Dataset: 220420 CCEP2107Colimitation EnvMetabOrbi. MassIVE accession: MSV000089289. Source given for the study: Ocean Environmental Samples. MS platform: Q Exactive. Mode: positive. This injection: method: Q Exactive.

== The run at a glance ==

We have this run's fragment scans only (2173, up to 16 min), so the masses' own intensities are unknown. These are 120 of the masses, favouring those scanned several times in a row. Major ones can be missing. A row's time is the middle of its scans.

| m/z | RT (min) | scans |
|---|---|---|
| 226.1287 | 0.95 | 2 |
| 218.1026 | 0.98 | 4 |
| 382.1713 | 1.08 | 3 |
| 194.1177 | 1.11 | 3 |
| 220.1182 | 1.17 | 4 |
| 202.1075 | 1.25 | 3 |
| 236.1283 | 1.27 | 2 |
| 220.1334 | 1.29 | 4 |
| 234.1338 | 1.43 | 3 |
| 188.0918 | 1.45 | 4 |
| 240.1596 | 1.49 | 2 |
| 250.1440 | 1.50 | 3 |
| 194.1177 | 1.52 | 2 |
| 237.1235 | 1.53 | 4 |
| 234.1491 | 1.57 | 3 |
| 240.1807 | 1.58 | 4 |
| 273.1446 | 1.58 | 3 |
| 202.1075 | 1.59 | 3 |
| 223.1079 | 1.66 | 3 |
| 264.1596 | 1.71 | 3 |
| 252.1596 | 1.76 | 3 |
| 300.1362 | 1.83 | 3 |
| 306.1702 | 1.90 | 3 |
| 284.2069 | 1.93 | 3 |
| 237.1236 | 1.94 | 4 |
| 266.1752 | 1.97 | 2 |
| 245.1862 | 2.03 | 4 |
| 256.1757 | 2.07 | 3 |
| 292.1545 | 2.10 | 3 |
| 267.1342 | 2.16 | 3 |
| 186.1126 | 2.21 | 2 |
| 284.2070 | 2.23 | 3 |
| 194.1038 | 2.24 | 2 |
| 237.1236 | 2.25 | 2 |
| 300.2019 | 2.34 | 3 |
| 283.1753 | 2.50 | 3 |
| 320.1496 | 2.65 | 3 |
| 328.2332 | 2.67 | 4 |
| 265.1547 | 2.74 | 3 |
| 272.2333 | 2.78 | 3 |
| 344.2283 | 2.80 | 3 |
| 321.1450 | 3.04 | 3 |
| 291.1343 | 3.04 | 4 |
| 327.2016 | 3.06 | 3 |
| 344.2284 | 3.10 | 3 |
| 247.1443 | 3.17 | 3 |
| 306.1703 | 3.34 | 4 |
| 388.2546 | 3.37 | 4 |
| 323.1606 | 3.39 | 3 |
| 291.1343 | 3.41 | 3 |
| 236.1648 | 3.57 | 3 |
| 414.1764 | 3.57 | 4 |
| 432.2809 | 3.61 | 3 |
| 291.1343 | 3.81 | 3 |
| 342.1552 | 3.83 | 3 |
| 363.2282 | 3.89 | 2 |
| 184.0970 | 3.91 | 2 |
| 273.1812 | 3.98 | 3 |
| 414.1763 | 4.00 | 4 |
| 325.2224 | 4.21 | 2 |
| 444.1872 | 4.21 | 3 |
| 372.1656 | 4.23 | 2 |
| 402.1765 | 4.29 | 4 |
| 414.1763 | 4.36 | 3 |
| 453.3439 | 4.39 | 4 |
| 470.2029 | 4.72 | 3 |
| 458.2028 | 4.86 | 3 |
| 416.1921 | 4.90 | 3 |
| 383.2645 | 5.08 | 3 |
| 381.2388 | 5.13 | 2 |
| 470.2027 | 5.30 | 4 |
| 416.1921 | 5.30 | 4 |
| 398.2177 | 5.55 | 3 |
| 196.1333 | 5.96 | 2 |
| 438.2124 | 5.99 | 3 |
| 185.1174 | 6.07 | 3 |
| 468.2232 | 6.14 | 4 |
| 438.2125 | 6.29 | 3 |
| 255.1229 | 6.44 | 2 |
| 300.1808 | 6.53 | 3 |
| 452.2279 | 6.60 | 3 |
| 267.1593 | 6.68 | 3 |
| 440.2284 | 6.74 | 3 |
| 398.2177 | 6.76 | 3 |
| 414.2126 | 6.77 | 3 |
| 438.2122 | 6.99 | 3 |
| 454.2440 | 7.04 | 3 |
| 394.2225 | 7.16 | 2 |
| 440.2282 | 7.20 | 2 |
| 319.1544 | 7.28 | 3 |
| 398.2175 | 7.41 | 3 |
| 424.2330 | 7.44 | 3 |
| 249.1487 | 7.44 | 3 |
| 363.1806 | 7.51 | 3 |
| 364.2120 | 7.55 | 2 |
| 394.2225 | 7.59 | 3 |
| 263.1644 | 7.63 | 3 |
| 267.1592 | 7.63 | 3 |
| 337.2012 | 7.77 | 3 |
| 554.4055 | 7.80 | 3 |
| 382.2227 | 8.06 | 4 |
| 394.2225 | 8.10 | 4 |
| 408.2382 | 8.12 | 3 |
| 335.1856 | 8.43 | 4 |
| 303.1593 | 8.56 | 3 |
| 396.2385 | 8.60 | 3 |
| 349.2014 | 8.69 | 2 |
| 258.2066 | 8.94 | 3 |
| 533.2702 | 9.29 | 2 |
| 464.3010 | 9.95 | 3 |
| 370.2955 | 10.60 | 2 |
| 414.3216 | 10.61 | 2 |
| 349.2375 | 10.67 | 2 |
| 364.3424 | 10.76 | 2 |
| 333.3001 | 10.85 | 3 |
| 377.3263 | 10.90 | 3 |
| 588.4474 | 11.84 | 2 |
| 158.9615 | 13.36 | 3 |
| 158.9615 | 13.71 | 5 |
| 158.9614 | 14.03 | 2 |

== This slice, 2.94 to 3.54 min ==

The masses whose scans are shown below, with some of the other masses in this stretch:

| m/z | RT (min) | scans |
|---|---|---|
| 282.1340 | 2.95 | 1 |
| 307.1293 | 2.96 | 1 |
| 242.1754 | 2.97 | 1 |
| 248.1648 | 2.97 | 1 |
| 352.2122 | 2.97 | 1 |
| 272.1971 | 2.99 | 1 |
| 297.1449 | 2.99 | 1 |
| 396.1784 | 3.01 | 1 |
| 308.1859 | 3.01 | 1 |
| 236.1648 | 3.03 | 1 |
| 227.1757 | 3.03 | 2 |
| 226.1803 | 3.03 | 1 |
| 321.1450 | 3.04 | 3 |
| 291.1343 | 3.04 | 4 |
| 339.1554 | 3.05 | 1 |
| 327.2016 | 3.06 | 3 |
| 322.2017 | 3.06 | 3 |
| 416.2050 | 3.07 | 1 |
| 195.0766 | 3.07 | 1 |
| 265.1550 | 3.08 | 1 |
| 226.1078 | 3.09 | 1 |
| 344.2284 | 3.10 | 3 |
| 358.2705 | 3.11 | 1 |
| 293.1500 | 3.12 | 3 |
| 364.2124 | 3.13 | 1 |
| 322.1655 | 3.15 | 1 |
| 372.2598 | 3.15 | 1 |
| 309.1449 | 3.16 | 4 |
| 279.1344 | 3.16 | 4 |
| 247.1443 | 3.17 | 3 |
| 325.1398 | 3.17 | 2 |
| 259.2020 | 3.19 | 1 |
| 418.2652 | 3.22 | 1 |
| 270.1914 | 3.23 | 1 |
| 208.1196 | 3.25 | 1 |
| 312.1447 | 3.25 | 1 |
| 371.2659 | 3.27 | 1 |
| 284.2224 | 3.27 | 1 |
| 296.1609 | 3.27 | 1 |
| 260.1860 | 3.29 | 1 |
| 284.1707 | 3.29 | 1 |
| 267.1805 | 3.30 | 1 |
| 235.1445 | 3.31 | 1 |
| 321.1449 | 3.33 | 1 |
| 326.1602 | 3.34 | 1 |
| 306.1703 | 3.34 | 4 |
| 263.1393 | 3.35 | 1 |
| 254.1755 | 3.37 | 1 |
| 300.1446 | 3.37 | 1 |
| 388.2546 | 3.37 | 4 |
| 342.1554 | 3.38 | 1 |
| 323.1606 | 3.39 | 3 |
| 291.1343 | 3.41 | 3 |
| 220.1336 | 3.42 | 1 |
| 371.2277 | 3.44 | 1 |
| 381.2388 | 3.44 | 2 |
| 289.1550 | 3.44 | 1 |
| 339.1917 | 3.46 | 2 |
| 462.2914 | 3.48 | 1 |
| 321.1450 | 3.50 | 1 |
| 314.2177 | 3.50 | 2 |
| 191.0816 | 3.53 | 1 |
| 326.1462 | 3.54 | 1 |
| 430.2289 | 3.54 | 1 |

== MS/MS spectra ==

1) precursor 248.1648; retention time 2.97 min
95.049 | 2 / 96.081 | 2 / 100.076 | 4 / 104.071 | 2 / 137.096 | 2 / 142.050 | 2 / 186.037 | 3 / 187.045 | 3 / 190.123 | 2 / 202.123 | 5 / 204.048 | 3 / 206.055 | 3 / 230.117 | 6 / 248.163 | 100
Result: Ion C15H22NO2+, likely [M+H]+ of C15H21NO2; structure open.

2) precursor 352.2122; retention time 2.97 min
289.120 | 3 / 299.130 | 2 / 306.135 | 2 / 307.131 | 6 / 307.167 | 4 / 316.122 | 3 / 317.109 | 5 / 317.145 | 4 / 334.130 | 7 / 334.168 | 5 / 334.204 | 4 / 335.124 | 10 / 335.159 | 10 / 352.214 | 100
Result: Ion formula probably C19H30NO5+.

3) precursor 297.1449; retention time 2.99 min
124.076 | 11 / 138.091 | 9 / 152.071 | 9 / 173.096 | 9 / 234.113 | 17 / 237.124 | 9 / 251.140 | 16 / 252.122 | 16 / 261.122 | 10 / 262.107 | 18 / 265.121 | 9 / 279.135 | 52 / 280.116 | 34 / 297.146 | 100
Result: Ion formula C14H21N2O5+; adduct and structure open.
Fragment ions:
297.146 = C14H21N2O5+ (precursor)
279.135 = C14H19N2O4+ (H2O lost)
262.107 = C14H16NO4+ (H2O + NH3 lost)
251.140 = C13H19N2O3+ (CH2O2 lost)
237.124 = C12H17N2O3+ (C2H4O2 lost)
234.113 = C13H16NO3+ (CH5NO2 lost)
173.096 = C12H13O+ (C2H8N2O4 lost)
152.071 = C8H10NO2+ (C6H11NO3 lost)
138.091 = C8H12NO+ (C6H9NO4 lost)
124.076 = C7H10NO+ (C7H11NO4 lost)

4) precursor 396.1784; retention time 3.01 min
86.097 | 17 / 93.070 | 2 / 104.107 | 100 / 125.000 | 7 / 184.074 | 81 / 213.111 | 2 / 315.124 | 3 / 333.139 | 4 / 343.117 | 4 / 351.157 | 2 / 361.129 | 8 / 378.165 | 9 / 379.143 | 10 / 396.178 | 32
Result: Tentatively the lipid LPC 8:2;O (C16H30NO8P, [M+H]+).
Fragment ions:
396.178 = C16H31NO8P+ (precursor)
184.074 = C5H15NO4P+
125.000 = C2H6O4P+
104.107 = C5H14NO+
86.097 = C5H12N+

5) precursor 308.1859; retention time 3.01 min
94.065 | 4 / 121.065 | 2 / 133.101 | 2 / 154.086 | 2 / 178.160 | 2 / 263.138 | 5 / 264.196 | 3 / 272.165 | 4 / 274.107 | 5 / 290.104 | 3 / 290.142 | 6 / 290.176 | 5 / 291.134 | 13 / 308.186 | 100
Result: Ion formula C17H26NO4+; adduct and structure open. This ion alone may not settle the call.
Fragment ions:
308.186 = C17H26NO4+ (precursor)
290.176 = C17H24NO3+ (H2O lost)
272.165 = C17H22NO2+ (2 H2O lost)
264.196 = C16H26NO2+ (CO2 lost)
178.160 = C12H20N+ (C5H6O4 lost)
154.086 = C8H12NO2+ (C9H14O2 lost)
133.101 = C10H13+ (C7H13NO4 lost)
121.065 = C8H9O+ (C9H17NO3 lost)
94.065 = C6H8N+

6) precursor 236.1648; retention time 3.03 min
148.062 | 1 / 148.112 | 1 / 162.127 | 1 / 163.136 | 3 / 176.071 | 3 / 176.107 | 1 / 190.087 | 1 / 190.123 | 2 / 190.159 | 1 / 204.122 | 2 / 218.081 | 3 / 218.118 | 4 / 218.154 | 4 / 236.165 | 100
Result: Ion formula C14H22NO2+; adduct and structure open.
Fragment ions:
236.165 = C14H22NO2+ (precursor)
218.154 = C14H20NO+ (H2O lost)
190.159 = C13H20N+ (CH2O2 lost)
190.123 = C12H16NO+ (C2H6O lost)
176.107 = C11H14NO+ (C3H8O lost)
163.136 = C11H17N+•
162.127 = C11H16N+ (C3H6O2 lost)
148.112 = C10H14N+ (C4H8O2 lost)

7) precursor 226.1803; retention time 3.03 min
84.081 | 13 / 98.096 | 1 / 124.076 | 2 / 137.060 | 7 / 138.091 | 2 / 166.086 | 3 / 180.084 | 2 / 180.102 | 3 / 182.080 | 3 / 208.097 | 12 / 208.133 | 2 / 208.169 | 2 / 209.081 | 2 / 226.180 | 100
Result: Ion formula probably C13H24NO2+.

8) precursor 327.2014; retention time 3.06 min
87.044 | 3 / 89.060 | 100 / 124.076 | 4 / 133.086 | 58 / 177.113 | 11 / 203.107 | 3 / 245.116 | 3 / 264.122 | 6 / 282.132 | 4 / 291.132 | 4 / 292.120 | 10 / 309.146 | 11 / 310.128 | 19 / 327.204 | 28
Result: Tentatively heptaethylene glycol, OCCOCCOCCOCCOCCOCCOCCO or a related isomer (C14H30O8, [M+H]+).
Ranked candidates for C14H30O8 [M+H]+:
0.13 heptaethylene glycol, OCCOCCOCCOCCOCCOCCOCCO
0.87 other
Fragment ions:
327.204 = C14H31O8+ (precursor)
177.113 = C8H17O4+ (C6H14O4 lost)
133.086 = C6H13O3+ (C8H18O5 lost)
89.060 = C4H9O2+

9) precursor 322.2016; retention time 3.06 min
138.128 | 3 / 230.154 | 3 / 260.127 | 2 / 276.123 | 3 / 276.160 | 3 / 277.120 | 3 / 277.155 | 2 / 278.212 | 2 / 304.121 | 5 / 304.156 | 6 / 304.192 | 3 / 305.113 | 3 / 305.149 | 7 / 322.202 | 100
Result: Ion formula probably C18H28NO4+.

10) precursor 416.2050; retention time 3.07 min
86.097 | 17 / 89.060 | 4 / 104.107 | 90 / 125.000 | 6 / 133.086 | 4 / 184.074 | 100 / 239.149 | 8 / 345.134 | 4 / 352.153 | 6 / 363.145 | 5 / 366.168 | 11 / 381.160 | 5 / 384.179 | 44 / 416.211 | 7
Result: Tentatively the lipid LPC 8:0;O2 (C16H34NO9P, [M+H]+).
Fragment ions:
384.179 = C15H31NO8P+ (CH4O lost)
366.168 = C15H29NO7P+
352.153 = C14H27NO7P+
239.149 = C10H23O6+ (C6H12NO3P lost)
184.074 = C5H15NO4P+
125.000 = C2H6O4P+
104.107 = C5H14NO+
86.097 = C5H12N+

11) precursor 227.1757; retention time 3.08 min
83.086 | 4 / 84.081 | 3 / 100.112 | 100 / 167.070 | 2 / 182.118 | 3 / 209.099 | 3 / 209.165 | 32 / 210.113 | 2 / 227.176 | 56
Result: Ion formula C12H23N2O2+; adduct and structure open.
Fragment ions:
227.176 = C12H23N2O2+ (precursor)
209.165 = C12H21N2O+ (H2O lost)
100.112 = C6H14N+ (C6H9NO2 lost)

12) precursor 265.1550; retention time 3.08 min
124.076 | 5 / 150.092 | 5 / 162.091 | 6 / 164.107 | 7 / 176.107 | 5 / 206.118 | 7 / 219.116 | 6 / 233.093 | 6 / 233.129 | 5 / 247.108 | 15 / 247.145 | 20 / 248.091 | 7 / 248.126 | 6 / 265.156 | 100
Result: Ion formula C14H21N2O3+; adduct and structure open.
Fragment ions:
265.156 = C14H21N2O3+ (precursor)
247.145 = C14H19N2O2+ (H2O lost)
233.129 = C13H17N2O2+ (CH4O lost)
206.118 = C12H16NO2+ (C2H5NO lost)
176.107 = C11H14NO+ (C3H7NO2 lost)
164.107 = C10H14NO+ (C4H7NO2 lost)
162.091 = C10H12NO+ (C4H9NO2 lost)
150.092 = C9H12NO+ (C5H9NO2 lost)
124.076 = C7H10NO+ (C7H11NO2 lost)

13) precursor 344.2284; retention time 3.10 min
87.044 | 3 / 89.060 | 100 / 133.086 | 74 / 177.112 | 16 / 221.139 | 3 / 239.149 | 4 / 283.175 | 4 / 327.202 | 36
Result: Comes out with scan 8, and together they fit one molecule, C14H30O8, as [M+H]+ there and [M+NH4]+ here. C14H30O8, seen as [M+NH4]+; assigned to heptaethylene glycol, OCCOCCOCCOCCOCCOCCOCCO. Likely class: Organooxygen compounds.
Ranked candidates for C14H30O8 [M+NH4]+:
0.96 heptaethylene glycol, OCCOCCOCCOCCOCCOCCOCCO
0.04 other
Fragment ions:
327.202 = C14H31O8+ (NH3 lost)
177.112 = C8H17O4+
133.086 = C6H13O3+
89.060 = C4H9O2+

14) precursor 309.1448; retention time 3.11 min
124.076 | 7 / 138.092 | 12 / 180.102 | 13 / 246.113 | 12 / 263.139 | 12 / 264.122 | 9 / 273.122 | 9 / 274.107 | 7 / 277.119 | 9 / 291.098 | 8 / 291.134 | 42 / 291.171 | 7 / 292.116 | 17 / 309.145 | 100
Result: Ion formula C15H21N2O5+; adduct and structure open.
Fragment ions:
309.145 = C15H21N2O5+ (precursor)
291.134 = C15H19N2O4+ (H2O lost)
277.119 = C14H17N2O4+ (CH4O lost)
274.107 = C15H16NO4+ (H2O + NH3 lost)
263.139 = C14H19N2O3+ (CH2O2 lost)
246.113 = C14H16NO3+ (CH5NO2 lost)
180.102 = C10H14NO2+ (C5H7NO3 lost)
138.092 = C8H12NO+ (C7H9NO4 lost)
124.076 = C7H10NO+ (C8H11NO4 lost)

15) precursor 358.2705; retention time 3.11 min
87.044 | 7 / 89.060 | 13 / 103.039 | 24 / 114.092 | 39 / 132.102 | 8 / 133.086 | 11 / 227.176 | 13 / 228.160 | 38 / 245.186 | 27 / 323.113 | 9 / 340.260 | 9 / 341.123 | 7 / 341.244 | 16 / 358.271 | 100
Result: Tentatively 6-[6-(6-aminohexanoylamino)hexanoylamino]hexanoic acid, NCCCCCC(=O)NCCCCCC(=O)NCCCCCC(=O)O (C18H35N3O4, [M+H]+).
Ranked candidates for C18H35N3O4 [M+H]+:
0.68 6-[6-(6-aminohexanoylamino)hexanoylamino]hexanoic acid, NCCCCCC(=O)NCCCCCC(=O)NCCCCCC(=O)O
0.32 other
Fragment ions:
358.271 = C18H36N3O4+ (precursor)
341.244 = C18H33N2O4+ (NH3 lost)
340.260 = C18H34N3O3+ (H2O lost)
245.186 = C12H25N2O3+ (C6H11NO lost)
228.160 = C12H22NO3+ (C6H14N2O lost)
227.176 = C12H23N2O2+ (C6H13NO2 lost)
132.102 = C6H14NO2+
114.092 = C6H12NO+
103.039 = C4H7O3+
87.044 = C4H7O2+

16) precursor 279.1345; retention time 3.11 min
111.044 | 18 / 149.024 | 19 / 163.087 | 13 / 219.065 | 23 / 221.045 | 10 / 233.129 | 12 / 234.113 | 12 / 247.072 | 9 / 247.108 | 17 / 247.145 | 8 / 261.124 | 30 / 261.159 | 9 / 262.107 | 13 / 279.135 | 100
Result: Ion formula probably C14H19N2O4+.
Fragment ions:
279.135 = C14H19N2O4+ (precursor)
262.107 = C14H16NO4+ (NH3 lost)
261.124 = C14H17N2O3+ (H2O lost)
247.108 = C13H15N2O3+ (CH4O lost)
234.113 = C13H16NO3+ (CH3NO lost)
233.129 = C13H17N2O2+ (CH2O2 lost)
219.065 = C12H11O4+ (C2H8N2 lost)
163.087 = C9H11N2O+ (C5H8O3 lost)
149.024 = C8H5O3+ (C6H14N2O lost)
111.044 = C6H7O2+ (C8H12N2O2 lost)

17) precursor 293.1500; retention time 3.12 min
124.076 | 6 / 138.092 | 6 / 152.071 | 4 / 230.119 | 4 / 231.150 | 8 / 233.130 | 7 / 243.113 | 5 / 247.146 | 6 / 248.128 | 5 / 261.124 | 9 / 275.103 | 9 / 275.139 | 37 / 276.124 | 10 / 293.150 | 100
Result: Ion formula C15H21N2O4+; adduct and structure open.
Fragment ions:
293.150 = C15H21N2O4+ (precursor)
276.124 = C15H18NO4+ (NH3 lost)
275.139 = C15H19N2O3+ (H2O lost)
261.124 = C14H17N2O3+ (CH4O lost)
248.128 = C14H18NO3+ (CH3NO lost)
243.113 = C14H15N2O2+
231.150 = C14H19N2O+ (CH2O3 lost)
230.119 = C14H16NO2+ (CH5NO2 lost)
152.071 = C8H10NO2+ (C7H11NO2 lost)
138.092 = C8H12NO+ (C7H9NO3 lost)
124.076 = C7H10NO+ (C8H11NO3 lost)

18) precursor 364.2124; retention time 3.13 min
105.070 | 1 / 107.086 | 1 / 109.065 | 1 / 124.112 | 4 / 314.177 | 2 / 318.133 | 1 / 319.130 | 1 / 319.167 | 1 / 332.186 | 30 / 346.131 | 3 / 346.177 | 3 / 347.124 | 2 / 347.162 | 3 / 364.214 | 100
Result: Ion C20H30NO5+, likely [M+H]+ of C20H29NO5; structure open.
Fragment ions:
364.214 = C20H30NO5+ (precursor)
332.186 = C19H26NO4+ (CH4O lost)
124.112 = C8H14N+

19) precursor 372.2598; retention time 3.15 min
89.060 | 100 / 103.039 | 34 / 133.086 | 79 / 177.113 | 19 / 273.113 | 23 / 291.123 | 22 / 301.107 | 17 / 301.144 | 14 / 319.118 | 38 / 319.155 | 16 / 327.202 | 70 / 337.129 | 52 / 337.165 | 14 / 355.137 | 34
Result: Ion C16H38NO8+, likely [M+NH4]+ of C16H34O8; structure open. This scan alone may not settle the call.
Fragment ions:
327.202 = C14H31O8+ (C2H7N lost)
177.113 = C8H17O4+
133.086 = C6H13O3+
103.039 = C4H7O3+
89.060 = C4H9O2+

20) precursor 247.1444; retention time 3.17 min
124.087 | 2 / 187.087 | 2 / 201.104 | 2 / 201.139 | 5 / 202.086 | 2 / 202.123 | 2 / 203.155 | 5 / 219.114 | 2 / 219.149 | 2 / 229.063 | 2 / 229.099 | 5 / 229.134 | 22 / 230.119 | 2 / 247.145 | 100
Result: Ion formula C14H19N2O2+; adduct and structure open.
Fragment ions:
247.145 = C14H19N2O2+ (precursor)
229.134 = C14H17N2O+ (H2O lost)
219.149 = C13H19N2O+ (CO lost)
203.155 = C13H19N2+ (CO2 lost)
202.123 = C13H16NO+ (CH3NO lost)
202.086 = C12H12NO2+ (C2H7N lost)
201.139 = C13H17N2+ (CH2O2 lost)
187.087 = C11H11N2O+ (C3H8O lost)

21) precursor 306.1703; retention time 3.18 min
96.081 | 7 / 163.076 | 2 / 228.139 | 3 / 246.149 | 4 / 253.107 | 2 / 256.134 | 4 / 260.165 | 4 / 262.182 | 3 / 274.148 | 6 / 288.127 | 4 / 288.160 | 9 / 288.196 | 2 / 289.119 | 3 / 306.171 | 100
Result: Ion formula C17H24NO4+; adduct and structure open.
Fragment ions:
306.171 = C17H24NO4+ (precursor)
288.160 = C17H22NO3+ (H2O lost)
260.165 = C16H22NO2+ (CH2O2 lost)
256.134 = C16H18NO2+
246.149 = C15H20NO2+ (C2H4O2 lost)
228.139 = C15H18NO+ (C2H6O3 lost)
163.076 = C10H11O2+ (C7H13NO2 lost)
96.081 = C6H10N+

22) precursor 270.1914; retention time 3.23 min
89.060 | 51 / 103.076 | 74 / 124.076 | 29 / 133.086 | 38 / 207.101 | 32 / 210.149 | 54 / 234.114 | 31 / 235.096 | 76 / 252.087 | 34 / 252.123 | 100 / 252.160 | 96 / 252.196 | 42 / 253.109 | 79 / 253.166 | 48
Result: Ion formula C11H28NO6+; adduct and structure open. This scan alone may not settle the call.

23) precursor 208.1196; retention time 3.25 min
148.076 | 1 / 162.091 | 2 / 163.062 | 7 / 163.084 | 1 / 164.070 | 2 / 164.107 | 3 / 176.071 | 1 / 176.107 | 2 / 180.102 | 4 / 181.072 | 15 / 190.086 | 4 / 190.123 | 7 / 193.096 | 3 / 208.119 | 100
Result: Ion formula probably C9H14N5O+. The call may need more than this one scan.

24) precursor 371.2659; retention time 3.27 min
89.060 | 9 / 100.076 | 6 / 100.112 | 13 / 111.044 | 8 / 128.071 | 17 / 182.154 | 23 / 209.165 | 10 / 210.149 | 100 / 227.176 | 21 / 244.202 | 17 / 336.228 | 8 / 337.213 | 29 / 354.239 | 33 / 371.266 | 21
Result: Likely N'-[6-[(6-amino-6-oxohexanoyl)amino]hexyl]hexanediamide, NC(=O)CCCCC(=O)NCCCCCCNC(=O)CCCCC(N)=O (C18H34N4O4, [M+H]+).
Ranked candidates for C18H34N4O4 [M+H]+:
0.76 N'-[6-[(6-amino-6-oxohexanoyl)amino]hexyl]hexanediamide, NC(=O)CCCCC(=O)NCCCCCCNC(=O)CCCCC(N)=O
0.24 other
Fragment ions:
371.266 = C18H35N4O4+ (precursor)
354.239 = C18H32N3O4+ (NH3 lost)
336.228 = C18H30N3O3+ (H2O + NH3 lost)
244.202 = C12H26N3O2+ (C6H9NO2 lost)
227.176 = C12H23N2O2+ (C6H12N2O2 lost)
210.149 = C12H20NO2+ (C6H15N3O2 lost)
209.165 = C12H21N2O+ (C6H14N2O3 lost)
182.154 = C11H20NO+ (C7H15N3O3 lost)
128.071 = C6H10NO2+
111.044 = C6H7O2+
100.112 = C6H14N+
100.076 = C5H10NO+

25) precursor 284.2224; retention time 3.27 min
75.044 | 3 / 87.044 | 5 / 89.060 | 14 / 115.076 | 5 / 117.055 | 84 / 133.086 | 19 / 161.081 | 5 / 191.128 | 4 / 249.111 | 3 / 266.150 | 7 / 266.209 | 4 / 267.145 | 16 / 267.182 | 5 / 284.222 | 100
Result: Ion formula probably C16H30NO3+.
Fragment ions:
284.222 = C16H30NO3+ (precursor)
117.055 = C5H9O3+ (C11H21N lost)
115.076 = C6H11O2+ (C10H19NO lost)
87.044 = C4H7O2+ (C12H23NO lost)
75.044 = C3H7O2+

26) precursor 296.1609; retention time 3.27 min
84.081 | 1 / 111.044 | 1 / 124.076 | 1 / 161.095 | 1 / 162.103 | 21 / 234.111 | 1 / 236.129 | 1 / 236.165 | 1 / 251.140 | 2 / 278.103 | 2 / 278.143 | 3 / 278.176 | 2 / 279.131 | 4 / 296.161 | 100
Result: Ion formula probably C14H22N3O4+. This ion alone may not settle the call.
Fragment ions:
296.161 = C14H22N3O4+ (precursor)
251.140 = C13H19N2O3+ (CH3NO lost)
236.129 = C13H18NO3+ (CH4N2O lost)
162.103 = C9H12N3+ (C5H10O4 lost)
124.076 = C7H10NO+ (C7H12N2O3 lost)
111.044 = C6H7O2+ (C8H15N3O2 lost)
84.081 = C5H10N+

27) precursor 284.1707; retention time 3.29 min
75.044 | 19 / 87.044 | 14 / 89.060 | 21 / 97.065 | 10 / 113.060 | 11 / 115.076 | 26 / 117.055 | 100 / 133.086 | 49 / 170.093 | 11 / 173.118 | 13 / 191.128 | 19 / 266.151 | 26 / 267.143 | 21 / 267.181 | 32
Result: Small ions: 170.093 C7H12N3O2+, 133.086 C6H13O3+, 89.060 C4H9O2+, 75.044 C3H7O2+. Possible markers: 133.086 (polyethylene glycol unit), 89.060 (polyethylene glycol unit).

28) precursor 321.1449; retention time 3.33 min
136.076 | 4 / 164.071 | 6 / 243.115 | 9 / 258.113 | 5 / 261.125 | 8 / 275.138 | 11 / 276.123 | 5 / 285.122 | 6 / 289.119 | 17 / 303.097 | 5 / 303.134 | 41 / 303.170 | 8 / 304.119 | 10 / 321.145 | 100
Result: Ion formula probably C16H21N2O5+.
Fragment ions:
321.145 = C16H21N2O5+ (precursor)
304.119 = C16H18NO5+ (NH3 lost)
303.134 = C16H19N2O4+ (H2O lost)
289.119 = C15H17N2O4+ (CH4O lost)
276.123 = C15H18NO4+ (CH3NO lost)
275.138 = C15H19N2O3+ (CH2O2 lost)
258.113 = C15H16NO3+ (CH5NO2 lost)
164.071 = C9H10NO2+ (C7H11NO3 lost)
136.076 = C8H10NO+ (C8H11NO4 lost)

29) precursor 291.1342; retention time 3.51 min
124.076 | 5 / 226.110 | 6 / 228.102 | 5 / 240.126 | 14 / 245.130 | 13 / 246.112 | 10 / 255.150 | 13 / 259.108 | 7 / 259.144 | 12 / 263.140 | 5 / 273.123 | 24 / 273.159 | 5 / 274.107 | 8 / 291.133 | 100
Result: Ion formula C15H19N2O4+; adduct and structure open.
Fragment ions:
291.133 = C15H19N2O4+ (precursor)
274.107 = C15H16NO4+ (NH3 lost)
273.123 = C15H17N2O3+ (H2O lost)
263.140 = C14H19N2O3+ (CO lost)
259.108 = C14H15N2O3+ (CH4O lost)
246.112 = C14H16NO3+ (CH3NO lost)
245.130 = C14H17N2O2+ (CH2O2 lost)
228.102 = C14H14NO2+ (CH5NO2 lost)
226.110 = C14H14N2O+•
124.076 = C7H10NO+ (C8H9NO3 lost)

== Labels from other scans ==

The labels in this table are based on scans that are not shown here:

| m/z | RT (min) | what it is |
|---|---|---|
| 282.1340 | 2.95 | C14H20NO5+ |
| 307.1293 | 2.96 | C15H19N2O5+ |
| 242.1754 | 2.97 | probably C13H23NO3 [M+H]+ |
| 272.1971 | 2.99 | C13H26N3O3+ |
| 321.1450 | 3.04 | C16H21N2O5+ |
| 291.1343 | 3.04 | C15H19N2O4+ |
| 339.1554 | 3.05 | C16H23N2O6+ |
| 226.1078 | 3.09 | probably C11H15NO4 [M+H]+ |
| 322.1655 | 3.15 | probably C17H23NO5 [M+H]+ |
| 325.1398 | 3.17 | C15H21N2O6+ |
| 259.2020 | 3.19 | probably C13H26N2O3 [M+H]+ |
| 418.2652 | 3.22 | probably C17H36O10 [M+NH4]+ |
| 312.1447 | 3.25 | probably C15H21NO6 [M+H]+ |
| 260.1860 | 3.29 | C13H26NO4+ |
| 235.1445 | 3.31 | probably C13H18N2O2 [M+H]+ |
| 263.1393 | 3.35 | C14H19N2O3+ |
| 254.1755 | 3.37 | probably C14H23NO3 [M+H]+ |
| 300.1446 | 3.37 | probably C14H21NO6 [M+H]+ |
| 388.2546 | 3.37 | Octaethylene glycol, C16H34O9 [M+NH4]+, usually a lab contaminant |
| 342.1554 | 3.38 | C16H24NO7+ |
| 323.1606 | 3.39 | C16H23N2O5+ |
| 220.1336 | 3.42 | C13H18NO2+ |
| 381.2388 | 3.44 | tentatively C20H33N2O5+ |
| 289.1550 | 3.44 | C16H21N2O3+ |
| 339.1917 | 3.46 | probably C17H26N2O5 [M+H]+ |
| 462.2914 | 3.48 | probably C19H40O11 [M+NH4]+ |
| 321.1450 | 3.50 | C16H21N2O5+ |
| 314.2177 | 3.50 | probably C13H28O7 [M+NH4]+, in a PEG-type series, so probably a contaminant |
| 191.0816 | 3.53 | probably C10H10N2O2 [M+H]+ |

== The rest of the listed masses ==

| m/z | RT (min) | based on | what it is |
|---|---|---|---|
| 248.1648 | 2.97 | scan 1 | probably C15H21NO2 [M+H]+ |
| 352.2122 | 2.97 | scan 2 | tentatively C19H30NO5+ |
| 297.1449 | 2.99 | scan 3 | C14H21N2O5+ |
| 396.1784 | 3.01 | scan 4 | tentatively LPC 8:2;O, C16H30NO8P [M+H]+ |
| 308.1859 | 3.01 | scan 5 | probably C17H26NO4+ |
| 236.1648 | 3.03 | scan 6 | C14H22NO2+ |
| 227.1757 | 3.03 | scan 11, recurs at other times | C12H23N2O2+ (perhaps background, or a peak's tail) |
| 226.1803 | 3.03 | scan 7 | tentatively C13H24NO2+ |
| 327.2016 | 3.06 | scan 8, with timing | probably [M+H]+ of the molecule that gives 344.2284 (heptaethylene glycol), usually a lab contaminant |
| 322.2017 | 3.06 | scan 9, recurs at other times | tentatively C18H28NO4+ (perhaps background, or a peak's tail) |
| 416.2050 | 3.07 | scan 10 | tentatively LPC 8:0;O2, C16H34NO9P [M+H]+ |
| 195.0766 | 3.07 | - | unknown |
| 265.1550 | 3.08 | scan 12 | C14H21N2O3+ |
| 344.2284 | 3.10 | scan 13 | heptaethylene glycol, C14H30O8 [M+NH4]+, usually a lab contaminant |
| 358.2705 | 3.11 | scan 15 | tentatively 6-[6-(6-aminohexanoylamino)hexanoylamino]hexanoic acid, C18H35N3O4 [M+H]+, usually a lab contaminant |
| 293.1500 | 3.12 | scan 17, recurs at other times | C15H21N2O4+ (perhaps background, or a peak's tail) |
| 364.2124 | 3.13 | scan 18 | probably C20H29NO5 [M+H]+ |
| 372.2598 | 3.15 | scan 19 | probably C16H34O8 [M+NH4]+, in a PEG-type series, so probably a contaminant |
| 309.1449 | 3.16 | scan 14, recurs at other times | C15H21N2O5+ (perhaps background, or a peak's tail) |
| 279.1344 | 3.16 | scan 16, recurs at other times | tentatively C14H19N2O4+ (perhaps background, or a peak's tail) |
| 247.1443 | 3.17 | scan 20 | C14H19N2O2+ |
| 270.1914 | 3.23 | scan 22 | probably C11H28NO6+, in a PEG-type series, so probably a contaminant |
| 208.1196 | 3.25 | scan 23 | tentatively C9H14N5O+ |
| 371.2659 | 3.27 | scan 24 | likely N'-[6-[(6-amino-6-oxohexanoyl)amino]hexyl]hexanediamide, C18H34N4O4 [M+H]+, usually a lab contaminant |
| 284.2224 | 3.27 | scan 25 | tentatively C16H30NO3+ |
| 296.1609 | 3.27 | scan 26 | tentatively C14H22N3O4+ |
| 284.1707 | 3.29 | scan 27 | unknown |
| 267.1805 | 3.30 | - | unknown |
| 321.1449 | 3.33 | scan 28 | tentatively C16H21N2O5+ |
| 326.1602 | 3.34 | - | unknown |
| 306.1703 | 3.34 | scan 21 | C17H24NO4+ |
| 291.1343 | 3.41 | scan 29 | C15H19N2O4+ |
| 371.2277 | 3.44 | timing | probably [M+H]+ of the molecule that gives 388.2546 (Octaethylene glycol), usually a lab contaminant |
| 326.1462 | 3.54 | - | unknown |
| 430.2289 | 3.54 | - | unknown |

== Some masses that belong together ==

- At 3.10 min, 2 masses probably come from one molecule, heptaethylene glycol (C14H30O8), usually a lab contaminant: 344.2284 [M+NH4]+ and 327.2016 [M+H]+.
- At 3.37 min, 2 masses probably come from one molecule, Octaethylene glycol (C16H34O9), usually a lab contaminant: 388.2546 [M+NH4]+ and 371.2277 [M+H]+.